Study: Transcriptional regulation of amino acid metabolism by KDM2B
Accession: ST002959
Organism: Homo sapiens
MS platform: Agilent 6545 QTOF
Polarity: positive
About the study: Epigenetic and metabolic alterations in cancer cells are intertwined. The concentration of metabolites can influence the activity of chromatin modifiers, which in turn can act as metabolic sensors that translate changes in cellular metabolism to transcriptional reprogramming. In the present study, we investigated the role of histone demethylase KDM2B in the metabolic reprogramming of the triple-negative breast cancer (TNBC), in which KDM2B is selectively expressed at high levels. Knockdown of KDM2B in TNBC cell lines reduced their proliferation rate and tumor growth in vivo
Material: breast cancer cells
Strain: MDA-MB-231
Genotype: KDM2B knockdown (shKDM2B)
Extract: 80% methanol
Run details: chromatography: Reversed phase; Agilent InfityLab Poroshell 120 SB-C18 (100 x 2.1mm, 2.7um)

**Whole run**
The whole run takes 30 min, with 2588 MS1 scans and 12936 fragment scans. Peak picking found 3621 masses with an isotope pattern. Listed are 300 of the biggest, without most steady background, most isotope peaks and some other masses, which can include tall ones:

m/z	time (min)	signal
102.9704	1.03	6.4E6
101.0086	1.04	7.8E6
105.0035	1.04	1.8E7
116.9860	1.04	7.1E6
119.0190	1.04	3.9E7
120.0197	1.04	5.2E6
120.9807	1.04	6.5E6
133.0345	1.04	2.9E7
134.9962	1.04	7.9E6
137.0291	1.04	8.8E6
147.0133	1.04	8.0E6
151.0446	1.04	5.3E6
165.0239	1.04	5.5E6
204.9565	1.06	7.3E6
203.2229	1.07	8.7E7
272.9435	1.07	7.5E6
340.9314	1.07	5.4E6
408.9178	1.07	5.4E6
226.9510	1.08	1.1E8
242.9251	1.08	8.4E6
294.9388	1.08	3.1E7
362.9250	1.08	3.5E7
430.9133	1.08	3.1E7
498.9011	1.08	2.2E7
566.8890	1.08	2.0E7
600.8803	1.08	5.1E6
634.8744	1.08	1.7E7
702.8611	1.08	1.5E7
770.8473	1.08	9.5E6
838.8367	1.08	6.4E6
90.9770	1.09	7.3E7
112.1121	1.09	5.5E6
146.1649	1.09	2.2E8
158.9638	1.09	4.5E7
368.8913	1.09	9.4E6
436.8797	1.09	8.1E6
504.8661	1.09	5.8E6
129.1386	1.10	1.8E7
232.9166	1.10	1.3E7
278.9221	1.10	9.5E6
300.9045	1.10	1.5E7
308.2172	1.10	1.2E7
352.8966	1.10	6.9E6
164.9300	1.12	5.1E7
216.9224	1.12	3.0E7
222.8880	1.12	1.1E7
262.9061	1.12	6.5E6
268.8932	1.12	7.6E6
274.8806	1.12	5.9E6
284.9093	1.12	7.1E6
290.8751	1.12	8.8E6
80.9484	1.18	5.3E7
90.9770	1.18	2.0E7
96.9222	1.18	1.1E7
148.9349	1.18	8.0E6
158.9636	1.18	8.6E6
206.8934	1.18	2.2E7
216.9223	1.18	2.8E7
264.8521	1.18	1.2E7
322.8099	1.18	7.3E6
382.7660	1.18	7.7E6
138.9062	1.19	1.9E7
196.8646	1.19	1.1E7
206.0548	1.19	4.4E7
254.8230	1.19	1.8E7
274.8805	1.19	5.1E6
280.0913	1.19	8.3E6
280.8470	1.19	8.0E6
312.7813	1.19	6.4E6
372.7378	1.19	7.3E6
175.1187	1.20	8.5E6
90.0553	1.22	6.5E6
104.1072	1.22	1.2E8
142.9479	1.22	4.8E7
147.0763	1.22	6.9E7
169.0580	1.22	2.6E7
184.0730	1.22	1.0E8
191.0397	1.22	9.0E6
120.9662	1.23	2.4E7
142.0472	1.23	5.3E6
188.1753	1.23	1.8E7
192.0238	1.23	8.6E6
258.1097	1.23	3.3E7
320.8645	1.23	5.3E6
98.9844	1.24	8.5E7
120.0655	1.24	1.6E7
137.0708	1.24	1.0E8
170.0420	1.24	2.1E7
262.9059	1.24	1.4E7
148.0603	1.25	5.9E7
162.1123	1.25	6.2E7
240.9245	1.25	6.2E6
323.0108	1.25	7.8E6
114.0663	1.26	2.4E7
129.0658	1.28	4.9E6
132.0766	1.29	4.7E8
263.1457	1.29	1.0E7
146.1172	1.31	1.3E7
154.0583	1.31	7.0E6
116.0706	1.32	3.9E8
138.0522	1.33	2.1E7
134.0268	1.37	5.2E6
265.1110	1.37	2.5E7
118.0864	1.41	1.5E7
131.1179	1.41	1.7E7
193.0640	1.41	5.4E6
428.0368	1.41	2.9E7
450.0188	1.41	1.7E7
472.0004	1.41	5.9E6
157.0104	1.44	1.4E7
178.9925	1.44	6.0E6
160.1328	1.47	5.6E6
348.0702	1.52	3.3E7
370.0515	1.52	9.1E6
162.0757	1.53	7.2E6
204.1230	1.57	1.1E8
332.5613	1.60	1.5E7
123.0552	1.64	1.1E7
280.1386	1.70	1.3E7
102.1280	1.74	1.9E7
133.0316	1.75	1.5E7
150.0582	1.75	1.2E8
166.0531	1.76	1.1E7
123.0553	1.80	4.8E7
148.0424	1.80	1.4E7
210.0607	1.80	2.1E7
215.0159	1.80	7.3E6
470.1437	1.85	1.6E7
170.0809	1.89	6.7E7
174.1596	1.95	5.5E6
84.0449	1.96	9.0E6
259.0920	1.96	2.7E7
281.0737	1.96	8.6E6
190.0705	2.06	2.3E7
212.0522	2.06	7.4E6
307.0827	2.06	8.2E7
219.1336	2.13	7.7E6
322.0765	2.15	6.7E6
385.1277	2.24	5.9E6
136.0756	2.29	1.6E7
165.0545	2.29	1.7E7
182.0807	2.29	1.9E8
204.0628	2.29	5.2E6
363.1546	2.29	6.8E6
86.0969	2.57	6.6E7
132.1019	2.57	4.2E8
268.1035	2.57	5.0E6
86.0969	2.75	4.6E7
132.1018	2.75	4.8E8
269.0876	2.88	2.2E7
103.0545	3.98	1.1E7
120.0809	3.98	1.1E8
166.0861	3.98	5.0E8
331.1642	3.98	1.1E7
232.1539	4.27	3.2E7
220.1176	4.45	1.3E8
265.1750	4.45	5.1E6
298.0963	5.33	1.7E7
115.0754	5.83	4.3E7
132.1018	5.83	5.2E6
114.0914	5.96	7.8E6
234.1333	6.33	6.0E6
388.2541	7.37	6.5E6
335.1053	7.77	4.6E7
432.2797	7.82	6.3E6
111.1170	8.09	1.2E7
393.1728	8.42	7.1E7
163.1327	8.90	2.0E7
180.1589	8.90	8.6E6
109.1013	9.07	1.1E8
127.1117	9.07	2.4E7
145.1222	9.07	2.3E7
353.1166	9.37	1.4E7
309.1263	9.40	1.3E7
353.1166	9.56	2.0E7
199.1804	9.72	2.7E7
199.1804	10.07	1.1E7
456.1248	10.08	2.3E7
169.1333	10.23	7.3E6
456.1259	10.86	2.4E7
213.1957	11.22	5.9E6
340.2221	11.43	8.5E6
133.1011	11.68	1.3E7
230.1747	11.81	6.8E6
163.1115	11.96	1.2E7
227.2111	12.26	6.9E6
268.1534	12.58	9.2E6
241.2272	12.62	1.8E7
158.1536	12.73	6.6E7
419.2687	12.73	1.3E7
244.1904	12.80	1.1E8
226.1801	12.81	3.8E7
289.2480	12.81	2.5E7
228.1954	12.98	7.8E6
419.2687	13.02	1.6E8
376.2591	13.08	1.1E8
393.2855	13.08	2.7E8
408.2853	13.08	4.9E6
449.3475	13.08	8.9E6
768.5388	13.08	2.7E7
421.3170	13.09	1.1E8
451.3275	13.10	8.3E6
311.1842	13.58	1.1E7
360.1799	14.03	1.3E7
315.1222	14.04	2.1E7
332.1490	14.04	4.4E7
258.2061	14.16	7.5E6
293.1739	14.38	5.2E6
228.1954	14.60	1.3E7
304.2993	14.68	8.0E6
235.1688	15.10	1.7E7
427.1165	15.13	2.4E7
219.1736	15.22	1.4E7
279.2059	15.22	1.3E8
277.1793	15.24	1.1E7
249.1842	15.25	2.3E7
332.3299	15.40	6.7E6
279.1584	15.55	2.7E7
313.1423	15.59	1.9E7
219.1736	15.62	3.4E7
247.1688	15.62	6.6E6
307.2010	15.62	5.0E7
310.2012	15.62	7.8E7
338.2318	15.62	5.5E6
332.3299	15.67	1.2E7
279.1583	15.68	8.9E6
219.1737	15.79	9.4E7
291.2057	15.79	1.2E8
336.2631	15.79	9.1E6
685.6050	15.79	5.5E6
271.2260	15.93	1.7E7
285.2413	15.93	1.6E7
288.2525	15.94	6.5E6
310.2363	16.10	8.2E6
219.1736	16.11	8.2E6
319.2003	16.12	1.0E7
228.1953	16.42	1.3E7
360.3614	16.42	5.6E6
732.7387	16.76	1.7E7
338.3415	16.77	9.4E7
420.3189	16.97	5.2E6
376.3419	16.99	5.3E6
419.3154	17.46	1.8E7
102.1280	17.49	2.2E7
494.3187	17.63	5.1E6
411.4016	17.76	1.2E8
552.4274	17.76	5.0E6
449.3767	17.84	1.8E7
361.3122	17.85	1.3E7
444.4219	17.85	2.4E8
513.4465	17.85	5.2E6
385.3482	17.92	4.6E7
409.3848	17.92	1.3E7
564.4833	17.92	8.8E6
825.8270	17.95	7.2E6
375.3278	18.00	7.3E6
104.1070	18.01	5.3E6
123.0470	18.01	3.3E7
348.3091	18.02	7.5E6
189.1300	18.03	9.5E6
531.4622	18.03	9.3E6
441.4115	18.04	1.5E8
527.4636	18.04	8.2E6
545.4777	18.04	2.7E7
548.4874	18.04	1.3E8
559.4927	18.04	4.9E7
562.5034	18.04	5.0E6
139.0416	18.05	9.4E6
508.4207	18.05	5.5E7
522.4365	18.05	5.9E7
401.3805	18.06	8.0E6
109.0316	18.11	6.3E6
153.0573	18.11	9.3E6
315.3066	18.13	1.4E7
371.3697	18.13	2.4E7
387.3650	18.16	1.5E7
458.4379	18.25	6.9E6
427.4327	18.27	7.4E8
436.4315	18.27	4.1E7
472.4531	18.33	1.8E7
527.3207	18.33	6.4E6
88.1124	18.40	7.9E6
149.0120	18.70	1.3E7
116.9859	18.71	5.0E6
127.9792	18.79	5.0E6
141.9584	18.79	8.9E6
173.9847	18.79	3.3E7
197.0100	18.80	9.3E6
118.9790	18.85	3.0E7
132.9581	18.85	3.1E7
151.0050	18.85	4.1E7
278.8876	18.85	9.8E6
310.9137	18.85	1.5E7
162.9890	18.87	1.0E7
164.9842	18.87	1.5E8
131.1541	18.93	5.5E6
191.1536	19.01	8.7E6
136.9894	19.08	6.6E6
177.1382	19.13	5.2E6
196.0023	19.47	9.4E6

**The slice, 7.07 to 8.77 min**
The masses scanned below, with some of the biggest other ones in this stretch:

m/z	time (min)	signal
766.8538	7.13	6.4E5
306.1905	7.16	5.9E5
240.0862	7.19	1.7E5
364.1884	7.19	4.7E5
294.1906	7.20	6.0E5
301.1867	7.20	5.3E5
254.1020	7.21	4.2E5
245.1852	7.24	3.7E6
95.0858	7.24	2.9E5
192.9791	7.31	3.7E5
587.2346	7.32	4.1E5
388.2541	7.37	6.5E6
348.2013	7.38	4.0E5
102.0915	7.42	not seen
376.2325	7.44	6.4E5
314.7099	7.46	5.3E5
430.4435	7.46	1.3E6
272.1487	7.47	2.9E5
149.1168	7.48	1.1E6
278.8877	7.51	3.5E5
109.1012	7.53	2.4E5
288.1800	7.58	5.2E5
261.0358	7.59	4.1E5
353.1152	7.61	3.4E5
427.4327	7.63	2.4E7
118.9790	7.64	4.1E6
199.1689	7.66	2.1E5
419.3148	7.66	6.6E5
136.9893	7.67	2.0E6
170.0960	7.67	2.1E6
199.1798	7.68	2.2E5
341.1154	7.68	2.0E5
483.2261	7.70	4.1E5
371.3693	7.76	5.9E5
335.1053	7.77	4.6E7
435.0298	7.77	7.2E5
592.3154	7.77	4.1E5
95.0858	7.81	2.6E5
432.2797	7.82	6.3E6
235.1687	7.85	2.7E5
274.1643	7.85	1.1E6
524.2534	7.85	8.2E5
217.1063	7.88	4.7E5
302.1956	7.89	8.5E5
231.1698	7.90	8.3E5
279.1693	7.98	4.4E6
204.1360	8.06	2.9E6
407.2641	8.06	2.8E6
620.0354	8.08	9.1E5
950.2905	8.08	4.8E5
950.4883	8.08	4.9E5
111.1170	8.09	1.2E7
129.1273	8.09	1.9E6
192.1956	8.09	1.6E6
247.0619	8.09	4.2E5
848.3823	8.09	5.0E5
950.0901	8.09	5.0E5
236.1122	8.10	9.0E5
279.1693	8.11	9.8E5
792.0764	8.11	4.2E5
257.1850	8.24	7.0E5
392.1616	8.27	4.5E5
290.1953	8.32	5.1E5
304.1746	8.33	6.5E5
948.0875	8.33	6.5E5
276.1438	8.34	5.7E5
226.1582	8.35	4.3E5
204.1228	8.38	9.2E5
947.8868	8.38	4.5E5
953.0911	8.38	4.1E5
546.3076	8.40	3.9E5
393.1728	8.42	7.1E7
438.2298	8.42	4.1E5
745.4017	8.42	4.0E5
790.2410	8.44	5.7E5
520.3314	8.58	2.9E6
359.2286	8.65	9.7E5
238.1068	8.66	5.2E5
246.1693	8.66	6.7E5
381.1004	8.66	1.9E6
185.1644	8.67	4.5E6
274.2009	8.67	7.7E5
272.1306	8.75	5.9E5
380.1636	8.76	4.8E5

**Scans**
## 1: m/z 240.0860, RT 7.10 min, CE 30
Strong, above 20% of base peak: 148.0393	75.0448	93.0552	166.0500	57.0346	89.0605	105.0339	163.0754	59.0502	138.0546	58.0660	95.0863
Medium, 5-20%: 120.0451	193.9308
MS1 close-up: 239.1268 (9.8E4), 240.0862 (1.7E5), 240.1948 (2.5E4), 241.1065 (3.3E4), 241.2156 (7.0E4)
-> Ion C11H14NO5+, likely [M+H]+ of C11H13NO5; structure open. Confidence 0.85.
Fragment ions: 57.0346 C3H5O+; 58.0660 C3H8N+; 59.0502 C3H7O+; 75.0448 C3H7O2+; 89.0605 C4H9O2+; 93.0552 C3H9O3+; 95.0863 C7H11+; 105.0339 C7H5O+; 120.0451 C7H6NO+; 138.0546 C7H8NO2+; 148.0393 C8H6NO2+ (C3H8O3 lost); 163.0754 C10H11O2+ (CH3NO3 lost); 166.0500 C8H8NO3+ (C3H6O2 lost)

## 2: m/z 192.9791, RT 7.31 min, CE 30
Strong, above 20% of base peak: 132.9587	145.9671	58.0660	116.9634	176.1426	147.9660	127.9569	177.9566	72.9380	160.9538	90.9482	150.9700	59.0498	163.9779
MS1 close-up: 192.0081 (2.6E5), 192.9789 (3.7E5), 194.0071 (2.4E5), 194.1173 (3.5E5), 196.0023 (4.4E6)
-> Reads as inorganic or metal-containing ion. Confidence 0.80.

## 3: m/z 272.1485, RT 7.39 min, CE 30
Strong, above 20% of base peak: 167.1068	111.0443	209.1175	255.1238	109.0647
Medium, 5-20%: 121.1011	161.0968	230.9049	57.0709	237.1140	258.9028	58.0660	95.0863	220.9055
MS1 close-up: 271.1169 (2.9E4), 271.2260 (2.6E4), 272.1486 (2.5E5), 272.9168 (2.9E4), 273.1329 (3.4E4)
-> Ion C13H22NO5+, likely [M+NH4]+ of C13H18O5; structure open. Confidence 0.84.
Fragment ions: 57.0709 C4H9+; 95.0863 C7H11+; 109.0647 C7H9O+; 111.0443 C6H7O2+; 121.1011 C9H13+; 161.0968 C11H13O+; 167.1068 C10H15O2+; 209.1175 C12H17O3+ (CH5NO2 lost); 237.1140 C13H17O4+ (H2O + NH3 lost); 255.1238 C13H19O5+ (NH3 lost)

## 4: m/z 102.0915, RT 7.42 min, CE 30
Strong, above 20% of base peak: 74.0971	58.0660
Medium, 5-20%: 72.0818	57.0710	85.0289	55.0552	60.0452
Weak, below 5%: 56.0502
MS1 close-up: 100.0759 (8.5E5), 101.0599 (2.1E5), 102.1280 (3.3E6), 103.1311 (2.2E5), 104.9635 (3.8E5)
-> Ion formula C5H12NO+; adduct and structure open. Confidence 1.00.
Fragment ions: 55.0552 C4H7+ (CH5NO lost); 56.0502 C3H6N+ (C2H6O lost); 57.0710 C4H9+ (CH3NO lost); 58.0660 C3H8N+ (C2H4O lost); 60.0452 C2H6NO+ (C3H6 lost); 72.0818 C4H10N+ (CH2O lost); 74.0971 C4H12N+ (CO lost)

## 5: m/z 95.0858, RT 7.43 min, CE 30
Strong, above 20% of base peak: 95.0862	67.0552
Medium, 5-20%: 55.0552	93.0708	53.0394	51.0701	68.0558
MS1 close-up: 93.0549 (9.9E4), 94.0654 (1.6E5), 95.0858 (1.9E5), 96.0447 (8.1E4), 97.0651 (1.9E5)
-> Ion formula C7H11+; adduct and structure open. Confidence 1.00.
Fragment ions: 53.0394 C4H5+ (C3H6 lost); 55.0552 C4H7+ (C3H4 lost); 67.0552 C5H7+ (C2H4 lost); 95.0862 C7H11+ precursor

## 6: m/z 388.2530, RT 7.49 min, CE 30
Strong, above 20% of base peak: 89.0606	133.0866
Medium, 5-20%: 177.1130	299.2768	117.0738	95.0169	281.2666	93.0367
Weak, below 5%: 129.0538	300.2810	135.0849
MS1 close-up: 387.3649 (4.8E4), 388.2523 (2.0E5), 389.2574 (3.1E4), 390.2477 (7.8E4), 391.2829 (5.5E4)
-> Ion formula C16H38NO9+; adduct and structure open. This ion alone may not settle the call. Confidence 0.91.
Fragment ions: 89.0606 C4H9O2+; 133.0866 C6H13O3+; 177.1130 C8H17O4+

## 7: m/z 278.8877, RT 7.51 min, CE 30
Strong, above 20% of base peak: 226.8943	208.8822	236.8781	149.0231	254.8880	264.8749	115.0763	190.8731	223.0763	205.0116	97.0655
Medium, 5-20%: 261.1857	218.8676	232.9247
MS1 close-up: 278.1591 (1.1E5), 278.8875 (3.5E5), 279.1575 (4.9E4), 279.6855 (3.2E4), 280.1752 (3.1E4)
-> Reads as inorganic or metal-containing ion. Confidence 0.80.

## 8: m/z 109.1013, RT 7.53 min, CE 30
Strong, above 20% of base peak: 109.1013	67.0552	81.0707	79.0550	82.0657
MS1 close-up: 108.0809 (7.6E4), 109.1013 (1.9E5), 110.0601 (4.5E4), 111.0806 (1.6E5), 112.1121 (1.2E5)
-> Ion formula C8H13+; adduct and structure open. Confidence 1.00.
Fragment ions: 67.0552 C5H7+ (C3H6 lost); 79.0550 C6H7+ (C2H6 lost); 81.0707 C6H9+ (C2H4 lost); 109.1013 C8H13+ precursor

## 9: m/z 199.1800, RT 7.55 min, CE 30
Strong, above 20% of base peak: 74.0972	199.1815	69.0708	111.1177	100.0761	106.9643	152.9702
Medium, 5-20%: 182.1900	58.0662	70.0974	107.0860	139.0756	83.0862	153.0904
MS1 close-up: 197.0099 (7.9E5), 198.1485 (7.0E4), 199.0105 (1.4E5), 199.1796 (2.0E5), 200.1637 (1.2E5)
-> Ion C11H23N2O+, likely [M+H]+ of C11H22N2O; structure open. Confidence 0.91.
Possible structures for C11H22N2O [M+H]+ (probability): 3-cyclohexyl-1,1-diethylurea, CCN(CC)C(=O)NC1CCCCC1: 0.16; not listed: 0.84
Fragment ions: 58.0662 C3H8N+; 69.0708 C5H9+; 74.0972 C4H12N+; 83.0862 C6H11+; 100.0761 C5H10NO+ (C6H13N lost); 107.0860 C8H11+; 111.1177 C8H15+ (C3H8N2O lost); 199.1815 C11H23N2O+ precursor

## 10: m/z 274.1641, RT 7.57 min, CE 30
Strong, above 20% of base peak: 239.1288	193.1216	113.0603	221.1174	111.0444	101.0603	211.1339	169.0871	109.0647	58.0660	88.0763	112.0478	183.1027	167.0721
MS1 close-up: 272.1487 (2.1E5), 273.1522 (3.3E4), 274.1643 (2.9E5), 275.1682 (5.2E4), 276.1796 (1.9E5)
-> Ion formula C13H24NO5+; adduct and structure open. Confidence 1.00.
Fragment ions: 101.0603 C5H9O2+; 109.0647 C7H9O+; 111.0444 C6H7O2+; 113.0603 C6H9O2+; 169.0871 C9H13O3+; 183.1027 C10H15O3+ (C3H9NO2 lost); 211.1339 C12H19O3+ (CH5NO2 lost); 221.1174 C13H17O3+ (2 H2O + NH3 lost); 239.1288 C13H19O4+ (H2O + NH3 lost)

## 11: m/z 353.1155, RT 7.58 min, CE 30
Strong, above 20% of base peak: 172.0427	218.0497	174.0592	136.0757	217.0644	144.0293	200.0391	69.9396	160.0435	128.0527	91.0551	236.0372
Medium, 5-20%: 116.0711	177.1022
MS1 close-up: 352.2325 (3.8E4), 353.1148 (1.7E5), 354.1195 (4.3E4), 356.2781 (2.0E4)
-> Ion C16H21N2O5S+, likely [M+H]+ of C16H20N2O5S; structure open. Confidence 0.95. Class: Carboxylic acids and derivatives.
Possible structures for C16H20N2O5S [M+H]+ (probability): Benzylpenicilloic acid, CC1(C)SC(C(NC(=O)Cc2ccccc2)C(=O)O)NC1C(=O)O: 0.43; CC1(C)C(C(=O)O)N2C(=O)C(NC(=O)Cc3ccccc3)C2[SH]1O: 0.10; CC(C)(S)C(NC=C(NC(=O)Cc1ccccc1)C(=O)O)C(=O)O: 0.03; not listed: 0.44
Fragment ions: 91.0551 C7H7+; 116.0711 C5H10NO2+; 128.0527 C6H10NS+; 136.0757 C8H10NO+; 144.0293 C5H6NO4+; 160.0435 C6H10NO2S+; 172.0427 C7H10NO2S+; 174.0592 C7H12NO2S+; 177.1022 C10H13N2O+; 200.0391 C8H10NO3S+; 217.0644 C8H13N2O3S+; 218.0497 C8H12NO4S+

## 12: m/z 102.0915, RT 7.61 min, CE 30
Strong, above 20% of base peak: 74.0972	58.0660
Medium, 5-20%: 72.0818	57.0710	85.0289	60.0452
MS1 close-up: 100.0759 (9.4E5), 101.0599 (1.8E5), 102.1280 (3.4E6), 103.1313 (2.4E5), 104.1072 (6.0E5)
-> Ion formula C5H12NO+; adduct and structure open. Confidence 1.00.
Fragment ions: 57.0710 C4H9+ (CH3NO lost); 58.0660 C3H8N+ (C2H4O lost); 60.0452 C2H6NO+ (C3H6 lost); 72.0818 C4H10N+ (CH2O lost); 74.0972 C4H12N+ (CO lost)

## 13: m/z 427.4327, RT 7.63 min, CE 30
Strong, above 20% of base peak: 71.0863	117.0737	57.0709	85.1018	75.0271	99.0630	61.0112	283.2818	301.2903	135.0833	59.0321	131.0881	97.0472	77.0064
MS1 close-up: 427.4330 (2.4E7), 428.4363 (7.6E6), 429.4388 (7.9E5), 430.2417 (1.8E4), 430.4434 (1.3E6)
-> Low-mass fragments fit 85.1018 C6H13+, 71.0863 C5H11+.

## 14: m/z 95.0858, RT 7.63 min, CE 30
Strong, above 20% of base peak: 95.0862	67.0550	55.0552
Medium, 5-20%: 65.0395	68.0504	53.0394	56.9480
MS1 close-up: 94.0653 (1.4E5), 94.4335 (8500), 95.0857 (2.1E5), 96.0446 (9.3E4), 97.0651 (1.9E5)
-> Ion formula C7H11+; adduct and structure open. Confidence 1.00.
Fragment ions: 53.0394 C4H5+ (C3H6 lost); 55.0552 C4H7+ (C3H4 lost); 65.0395 C5H5+ (C2H6 lost); 67.0550 C5H7+ (C2H4 lost); 95.0862 C7H11+ precursor

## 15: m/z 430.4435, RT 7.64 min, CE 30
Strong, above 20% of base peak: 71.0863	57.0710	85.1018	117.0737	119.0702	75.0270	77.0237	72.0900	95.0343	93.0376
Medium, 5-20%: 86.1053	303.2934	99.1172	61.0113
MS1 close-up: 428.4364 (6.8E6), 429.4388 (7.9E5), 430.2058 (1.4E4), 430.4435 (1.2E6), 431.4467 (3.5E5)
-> Low-mass fragments fit 119.0702 C5H11O3+, 99.1172 C7H15+, 85.1018 C6H13+, 77.0237 C2H5O3+, 71.0863 C5H11+.

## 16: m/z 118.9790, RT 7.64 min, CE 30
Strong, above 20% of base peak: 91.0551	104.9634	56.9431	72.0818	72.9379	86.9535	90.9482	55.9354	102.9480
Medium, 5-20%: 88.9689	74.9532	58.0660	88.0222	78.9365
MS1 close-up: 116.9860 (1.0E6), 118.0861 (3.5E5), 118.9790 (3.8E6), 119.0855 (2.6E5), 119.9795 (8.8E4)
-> Reads as inorganic or metal-containing ion. Confidence 0.80.

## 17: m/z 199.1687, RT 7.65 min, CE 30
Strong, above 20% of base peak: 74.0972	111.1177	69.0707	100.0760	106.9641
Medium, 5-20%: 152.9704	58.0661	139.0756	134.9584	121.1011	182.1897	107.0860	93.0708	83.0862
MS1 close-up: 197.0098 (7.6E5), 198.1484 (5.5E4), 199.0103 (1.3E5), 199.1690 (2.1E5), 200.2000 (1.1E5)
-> Ion C12H23O2+, likely [M+H]+ of C12H22O2; structure open. Much of the strong signal is not assigned to this ion.

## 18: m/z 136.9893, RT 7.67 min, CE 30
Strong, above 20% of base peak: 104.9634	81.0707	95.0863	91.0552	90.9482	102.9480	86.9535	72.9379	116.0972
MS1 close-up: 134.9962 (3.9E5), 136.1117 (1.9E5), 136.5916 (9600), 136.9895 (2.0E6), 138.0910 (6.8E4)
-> Likely iron adduct ion: FeC2H9O3+. Confidence 0.95.

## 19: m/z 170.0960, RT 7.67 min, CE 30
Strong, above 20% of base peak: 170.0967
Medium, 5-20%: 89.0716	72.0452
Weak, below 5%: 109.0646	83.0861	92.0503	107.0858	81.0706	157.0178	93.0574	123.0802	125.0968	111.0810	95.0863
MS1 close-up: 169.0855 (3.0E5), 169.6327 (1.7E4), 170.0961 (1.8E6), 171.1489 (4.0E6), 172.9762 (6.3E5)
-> Ion formula C12H12N+; adduct and structure open.

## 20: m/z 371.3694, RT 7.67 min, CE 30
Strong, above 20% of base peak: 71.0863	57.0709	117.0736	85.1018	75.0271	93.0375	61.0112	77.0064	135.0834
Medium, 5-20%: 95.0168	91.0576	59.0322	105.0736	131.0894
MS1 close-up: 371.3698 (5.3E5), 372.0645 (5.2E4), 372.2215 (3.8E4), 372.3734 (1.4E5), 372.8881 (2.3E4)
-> Low-mass fragments fit 85.1018 C6H13+, 71.0863 C5H11+.

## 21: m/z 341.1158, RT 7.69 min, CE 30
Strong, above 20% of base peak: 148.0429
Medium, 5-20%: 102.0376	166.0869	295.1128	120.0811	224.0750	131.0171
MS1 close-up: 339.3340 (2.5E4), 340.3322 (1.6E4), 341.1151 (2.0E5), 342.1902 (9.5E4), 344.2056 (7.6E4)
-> Ion C15H21N2O5S+, likely [M+H]+ of C15H20N2O5S; structure open. Confidence 1.00. Class: Carboxylic acids and derivatives.
Possible structures for C15H20N2O5S [M+H]+ (probability): CC(NC(CS)C(=O)O)C(=O)NC(Cc1ccccc1)C(=O)O (in silico): 0.07; CC(NC(CS)C(=O)NC(Cc1ccccc1)C(=O)O)C(=O)O (in silico): 0.06; not listed: 0.87
Fragment ions: 102.0376 C4H8NS+; 120.0811 C8H10N+; 131.0171 C5H7O2S+; 148.0429 C5H10NO2S+; 166.0869 C9H12NO2+; 224.0750 C11H14NO2S+; 295.1128 C14H19N2O3S+ (CH2O2 lost)

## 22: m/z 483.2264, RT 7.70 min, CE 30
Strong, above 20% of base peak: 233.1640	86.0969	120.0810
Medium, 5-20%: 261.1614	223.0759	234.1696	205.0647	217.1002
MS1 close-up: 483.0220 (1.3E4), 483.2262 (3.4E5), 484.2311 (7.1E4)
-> Ion formula C22H35N4O6S+; adduct and structure open. Confidence 0.99. Class: Polypeptides.
Fragment ions: 86.0969 C5H12N+; 120.0810 C8H10N+; 261.1614 C15H21N2O2+

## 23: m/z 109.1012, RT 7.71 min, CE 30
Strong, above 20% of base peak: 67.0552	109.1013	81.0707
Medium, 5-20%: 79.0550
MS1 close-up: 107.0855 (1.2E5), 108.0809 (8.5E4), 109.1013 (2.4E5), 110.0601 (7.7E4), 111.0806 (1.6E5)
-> Ion formula C8H13+; adduct and structure open. Confidence 1.00.
Fragment ions: 67.0552 C5H7+ (C3H6 lost); 79.0550 C6H7+ (C2H6 lost); 81.0707 C6H9+ (C2H4 lost); 109.1013 C8H13+ precursor

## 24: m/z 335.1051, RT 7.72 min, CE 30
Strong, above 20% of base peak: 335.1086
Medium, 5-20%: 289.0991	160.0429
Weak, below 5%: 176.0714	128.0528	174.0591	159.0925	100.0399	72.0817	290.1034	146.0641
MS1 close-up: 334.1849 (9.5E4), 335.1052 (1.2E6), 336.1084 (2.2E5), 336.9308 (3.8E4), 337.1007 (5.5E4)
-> Neutral formula C16H18N2O4S ([M+H]+); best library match Penicillin G, SMILES CC1(C)SC2C(NC(=O)Cc3ccccc3)C(=O)N2C1C(=O)O. Class: Organic acids and derivatives / Carboxylic acids and derivatives.
Fragment ions: 100.0399 C4H6NO2+; 128.0528 C6H10NS+; 146.0641 C6H12NOS+; 159.0925 C10H11N2+; 160.0429 C6H10NO2S+; 174.0591 C7H12NO2S+; 176.0714 C10H10NO2+; 335.1086 C16H19N2O4S+ precursor

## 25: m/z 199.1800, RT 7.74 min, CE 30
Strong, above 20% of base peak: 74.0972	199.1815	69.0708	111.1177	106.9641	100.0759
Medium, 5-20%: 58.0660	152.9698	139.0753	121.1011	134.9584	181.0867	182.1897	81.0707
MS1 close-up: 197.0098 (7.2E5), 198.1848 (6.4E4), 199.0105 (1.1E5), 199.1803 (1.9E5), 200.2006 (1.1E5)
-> Ion C11H23N2O+, likely [M+H]+ of C11H22N2O; structure open. Confidence 0.91.
Possible structures for C11H22N2O [M+H]+ (probability): 3-cyclohexyl-1,1-diethylurea, CCN(CC)C(=O)NC1CCCCC1: 0.16; not listed: 0.84
Fragment ions: 58.0660 C3H8N+; 69.0708 C5H9+; 74.0972 C4H12N+; 81.0707 C6H9+; 100.0759 C5H10NO+ (C6H13N lost); 111.1177 C8H15+ (C3H8N2O lost); 121.1011 C9H13+; 199.1815 C11H23N2O+ precursor

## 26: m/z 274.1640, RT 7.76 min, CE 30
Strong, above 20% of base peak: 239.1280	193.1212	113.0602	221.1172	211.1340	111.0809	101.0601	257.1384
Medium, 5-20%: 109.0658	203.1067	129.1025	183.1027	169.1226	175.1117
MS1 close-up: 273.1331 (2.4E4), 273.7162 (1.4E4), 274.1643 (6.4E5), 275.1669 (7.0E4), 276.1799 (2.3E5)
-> Ion C13H24NO5+, likely [M+NH4]+ of C13H20O5; structure open. Confidence 0.96.
Possible structures for C13H20O5 [M+NH4]+ (probability): CC1CC(C)(C2OC(=O)C(C)C(O)C2C)OC1=O: 0.37; CC(=O)C1(C)CC2(O)CC(C)(C(C)=O)OC2(C)O1: 0.08; not listed: 0.55
Fragment ions: 101.0601 C5H9O2+; 109.0658 C7H9O+; 111.0809 C7H11O+; 113.0602 C6H9O2+; 169.1226 C10H17O2+; 175.1117 C12H15O+; 183.1027 C10H15O3+ (C3H9NO2 lost); 203.1067 C13H15O2+; 211.1340 C12H19O3+ (CH5NO2 lost); 221.1172 C13H17O3+ (2 H2O + NH3 lost); 239.1280 C13H19O4+ (H2O + NH3 lost); 257.1384 C13H21O5+ (NH3 lost)

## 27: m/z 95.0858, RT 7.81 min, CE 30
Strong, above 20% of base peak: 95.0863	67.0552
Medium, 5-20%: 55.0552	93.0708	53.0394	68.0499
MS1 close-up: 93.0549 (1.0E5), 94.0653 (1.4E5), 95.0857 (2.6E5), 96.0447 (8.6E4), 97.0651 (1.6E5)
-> Ion formula C7H11+; adduct and structure open. Confidence 1.00.
Fragment ions: 53.0394 C4H5+ (C3H6 lost); 55.0552 C4H7+ (C3H4 lost); 67.0552 C5H7+ (C2H4 lost); 95.0863 C7H11+ precursor

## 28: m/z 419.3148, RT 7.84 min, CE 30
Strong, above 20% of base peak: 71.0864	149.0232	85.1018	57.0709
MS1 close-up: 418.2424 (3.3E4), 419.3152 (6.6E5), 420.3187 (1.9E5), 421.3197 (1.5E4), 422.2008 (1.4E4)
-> Precursor ion composition C26H43O4+; no structure assigned.
Fragment ions: 57.0709 C4H9+; 71.0864 C5H11+; 85.1018 C6H13+; 149.0232 C8H5O3+

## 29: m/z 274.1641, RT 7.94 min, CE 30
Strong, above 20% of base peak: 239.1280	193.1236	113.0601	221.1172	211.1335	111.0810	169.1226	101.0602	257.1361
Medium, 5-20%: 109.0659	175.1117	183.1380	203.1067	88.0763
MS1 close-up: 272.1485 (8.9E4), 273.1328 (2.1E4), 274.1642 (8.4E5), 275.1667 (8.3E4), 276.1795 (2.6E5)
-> Ion formula C13H24NO5+; adduct and structure open. Confidence 1.00.
Fragment ions: 101.0602 C5H9O2+; 109.0659 C7H9O+; 111.0810 C7H11O+; 113.0601 C6H9O2+; 169.1226 C10H17O2+; 175.1117 C12H15O+; 183.1380 C11H19O2+ (C2H5NO3 lost); 193.1236 C12H17O2+; 203.1067 C13H15O2+; 211.1335 C12H19O3+ (CH5NO2 lost); 221.1172 C13H17O3+ (2 H2O + NH3 lost); 239.1280 C13H19O4+ (H2O + NH3 lost)

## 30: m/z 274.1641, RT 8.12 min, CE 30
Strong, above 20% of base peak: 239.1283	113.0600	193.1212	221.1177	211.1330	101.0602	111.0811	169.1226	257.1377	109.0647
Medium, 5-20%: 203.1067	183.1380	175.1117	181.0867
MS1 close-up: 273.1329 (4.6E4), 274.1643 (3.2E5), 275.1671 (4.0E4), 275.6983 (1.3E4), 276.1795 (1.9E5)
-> Ion C13H24NO5+, likely [M+NH4]+ of C13H20O5; structure open. Confidence 0.96.
Possible structures for C13H20O5 [M+NH4]+ (probability): CC1CC(C)(C2OC(=O)C(C)C(O)C2C)OC1=O: 0.37; CC(=O)C1(C)CC2(O)CC(C)(C(C)=O)OC2(C)O1: 0.08; not listed: 0.55
Fragment ions: 101.0602 C5H9O2+; 109.0647 C7H9O+; 111.0811 C7H11O+; 113.0600 C6H9O2+; 169.1226 C10H17O2+; 175.1117 C12H15O+; 181.0867 C10H13O3+; 183.1380 C11H19O2+ (C2H5NO3 lost); 203.1067 C13H15O2+; 211.1330 C12H19O3+ (CH5NO2 lost); 221.1177 C13H17O3+ (2 H2O + NH3 lost); 239.1283 C13H19O4+ (H2O + NH3 lost)

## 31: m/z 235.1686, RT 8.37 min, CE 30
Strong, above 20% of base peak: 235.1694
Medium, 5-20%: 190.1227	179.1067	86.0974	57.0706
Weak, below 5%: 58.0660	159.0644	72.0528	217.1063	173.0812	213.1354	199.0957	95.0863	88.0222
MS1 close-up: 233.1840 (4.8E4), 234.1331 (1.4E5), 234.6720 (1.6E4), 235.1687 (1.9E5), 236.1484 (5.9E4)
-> Precursor loses C4H8 to 179.1067. Low-mass fragments fit 95.0863 C7H11+, 86.0974 C5H12N+, 58.0660 C3H8N+, 57.0706 C4H9+. Possible markers: 86.0974 (leucine or isoleucine immonium).

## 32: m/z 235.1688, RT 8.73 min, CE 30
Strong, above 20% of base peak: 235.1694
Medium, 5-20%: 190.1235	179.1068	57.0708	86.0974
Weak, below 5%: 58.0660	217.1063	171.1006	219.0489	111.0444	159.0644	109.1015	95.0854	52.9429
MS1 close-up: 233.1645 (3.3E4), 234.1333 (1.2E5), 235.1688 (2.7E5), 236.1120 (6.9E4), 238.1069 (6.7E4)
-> Precursor loses C4H8 to 179.1068. Low-mass fragments fit 111.0444 C6H7O2+, 109.1015 C8H13+, 95.0854 C7H11+, 86.0974 C5H12N+, 58.0660 C3H8N+, 57.0708 C4H9+. Possible markers: 86.0974 (leucine or isoleucine immonium).

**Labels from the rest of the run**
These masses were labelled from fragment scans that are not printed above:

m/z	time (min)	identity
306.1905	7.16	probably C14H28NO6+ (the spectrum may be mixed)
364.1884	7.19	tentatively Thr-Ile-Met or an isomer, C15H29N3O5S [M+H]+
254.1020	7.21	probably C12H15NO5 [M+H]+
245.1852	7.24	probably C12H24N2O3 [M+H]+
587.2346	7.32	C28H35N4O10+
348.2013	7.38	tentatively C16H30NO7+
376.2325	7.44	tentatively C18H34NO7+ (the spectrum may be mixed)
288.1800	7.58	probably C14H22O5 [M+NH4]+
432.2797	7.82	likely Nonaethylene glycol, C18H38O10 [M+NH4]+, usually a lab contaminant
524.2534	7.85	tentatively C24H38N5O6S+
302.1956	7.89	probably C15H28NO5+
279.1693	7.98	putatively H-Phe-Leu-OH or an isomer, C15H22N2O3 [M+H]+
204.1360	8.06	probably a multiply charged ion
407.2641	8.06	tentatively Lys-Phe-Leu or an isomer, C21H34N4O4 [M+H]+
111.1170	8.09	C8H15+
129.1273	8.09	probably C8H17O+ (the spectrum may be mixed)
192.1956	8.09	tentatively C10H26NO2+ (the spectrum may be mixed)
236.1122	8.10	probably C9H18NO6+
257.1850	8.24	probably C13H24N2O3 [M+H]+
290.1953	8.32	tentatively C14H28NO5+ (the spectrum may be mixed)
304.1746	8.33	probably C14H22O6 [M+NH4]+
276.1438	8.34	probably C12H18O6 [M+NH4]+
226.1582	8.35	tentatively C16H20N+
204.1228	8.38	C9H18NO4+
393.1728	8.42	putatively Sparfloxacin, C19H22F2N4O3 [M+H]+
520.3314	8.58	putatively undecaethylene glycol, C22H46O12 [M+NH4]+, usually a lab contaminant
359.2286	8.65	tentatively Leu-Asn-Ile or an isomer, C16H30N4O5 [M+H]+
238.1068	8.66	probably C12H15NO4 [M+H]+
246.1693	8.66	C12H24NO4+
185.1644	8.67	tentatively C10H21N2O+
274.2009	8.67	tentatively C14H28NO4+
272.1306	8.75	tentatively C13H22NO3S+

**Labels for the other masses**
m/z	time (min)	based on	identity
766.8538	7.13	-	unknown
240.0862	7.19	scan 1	probably C11H13NO5 [M+H]+
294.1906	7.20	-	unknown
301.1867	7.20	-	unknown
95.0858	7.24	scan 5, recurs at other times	C7H11+ (perhaps background, or a peak's tail)
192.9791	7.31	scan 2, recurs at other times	probably an inorganic or metal-containing ion (perhaps background, or a peak's tail)
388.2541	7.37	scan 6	probably C16H38NO9+, in a PEG-type series, so probably a contaminant
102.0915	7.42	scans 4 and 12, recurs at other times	C5H12NO+ (not in the survey scan, so doubtful) (perhaps background, or a peak's tail)
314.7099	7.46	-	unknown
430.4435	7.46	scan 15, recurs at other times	unknown (perhaps background, or a peak's tail)
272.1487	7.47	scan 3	probably C13H18O5 [M+NH4]+
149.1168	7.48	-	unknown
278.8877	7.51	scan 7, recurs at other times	probably an inorganic or metal-containing ion (perhaps background, or a peak's tail)
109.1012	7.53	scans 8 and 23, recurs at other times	C8H13+ (perhaps background, or a peak's tail)
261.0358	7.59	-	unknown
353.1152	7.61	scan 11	probably C16H20N2O5S [M+H]+
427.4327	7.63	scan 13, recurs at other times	unknown (perhaps background, or a peak's tail)
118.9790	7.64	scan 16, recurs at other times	probably an inorganic or metal-containing ion (perhaps background, or a peak's tail)
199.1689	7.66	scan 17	probably C12H22O2 [M+H]+ (the spectrum may be mixed)
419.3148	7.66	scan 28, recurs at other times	C26H43O4+ (perhaps background, or a peak's tail)
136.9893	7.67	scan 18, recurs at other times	probably an iron adduct ion (perhaps background, or a peak's tail)
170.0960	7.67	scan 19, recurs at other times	probably C12H12N+ (perhaps background, or a peak's tail)
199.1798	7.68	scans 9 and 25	probably C11H22N2O [M+H]+
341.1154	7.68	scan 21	probably C15H20N2O5S [M+H]+
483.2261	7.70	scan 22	C22H35N4O6S+
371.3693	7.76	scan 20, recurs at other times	unknown (perhaps background, or a peak's tail)
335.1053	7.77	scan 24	putatively Penicillin G, C16H18N2O4S [M+H]+
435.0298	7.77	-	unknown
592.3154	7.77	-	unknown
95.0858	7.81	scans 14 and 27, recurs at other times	C7H11+ (perhaps background, or a peak's tail)
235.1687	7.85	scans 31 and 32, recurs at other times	unknown (perhaps background, or a peak's tail)
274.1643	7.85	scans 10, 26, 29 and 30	probably C13H20O5 [M+NH4]+
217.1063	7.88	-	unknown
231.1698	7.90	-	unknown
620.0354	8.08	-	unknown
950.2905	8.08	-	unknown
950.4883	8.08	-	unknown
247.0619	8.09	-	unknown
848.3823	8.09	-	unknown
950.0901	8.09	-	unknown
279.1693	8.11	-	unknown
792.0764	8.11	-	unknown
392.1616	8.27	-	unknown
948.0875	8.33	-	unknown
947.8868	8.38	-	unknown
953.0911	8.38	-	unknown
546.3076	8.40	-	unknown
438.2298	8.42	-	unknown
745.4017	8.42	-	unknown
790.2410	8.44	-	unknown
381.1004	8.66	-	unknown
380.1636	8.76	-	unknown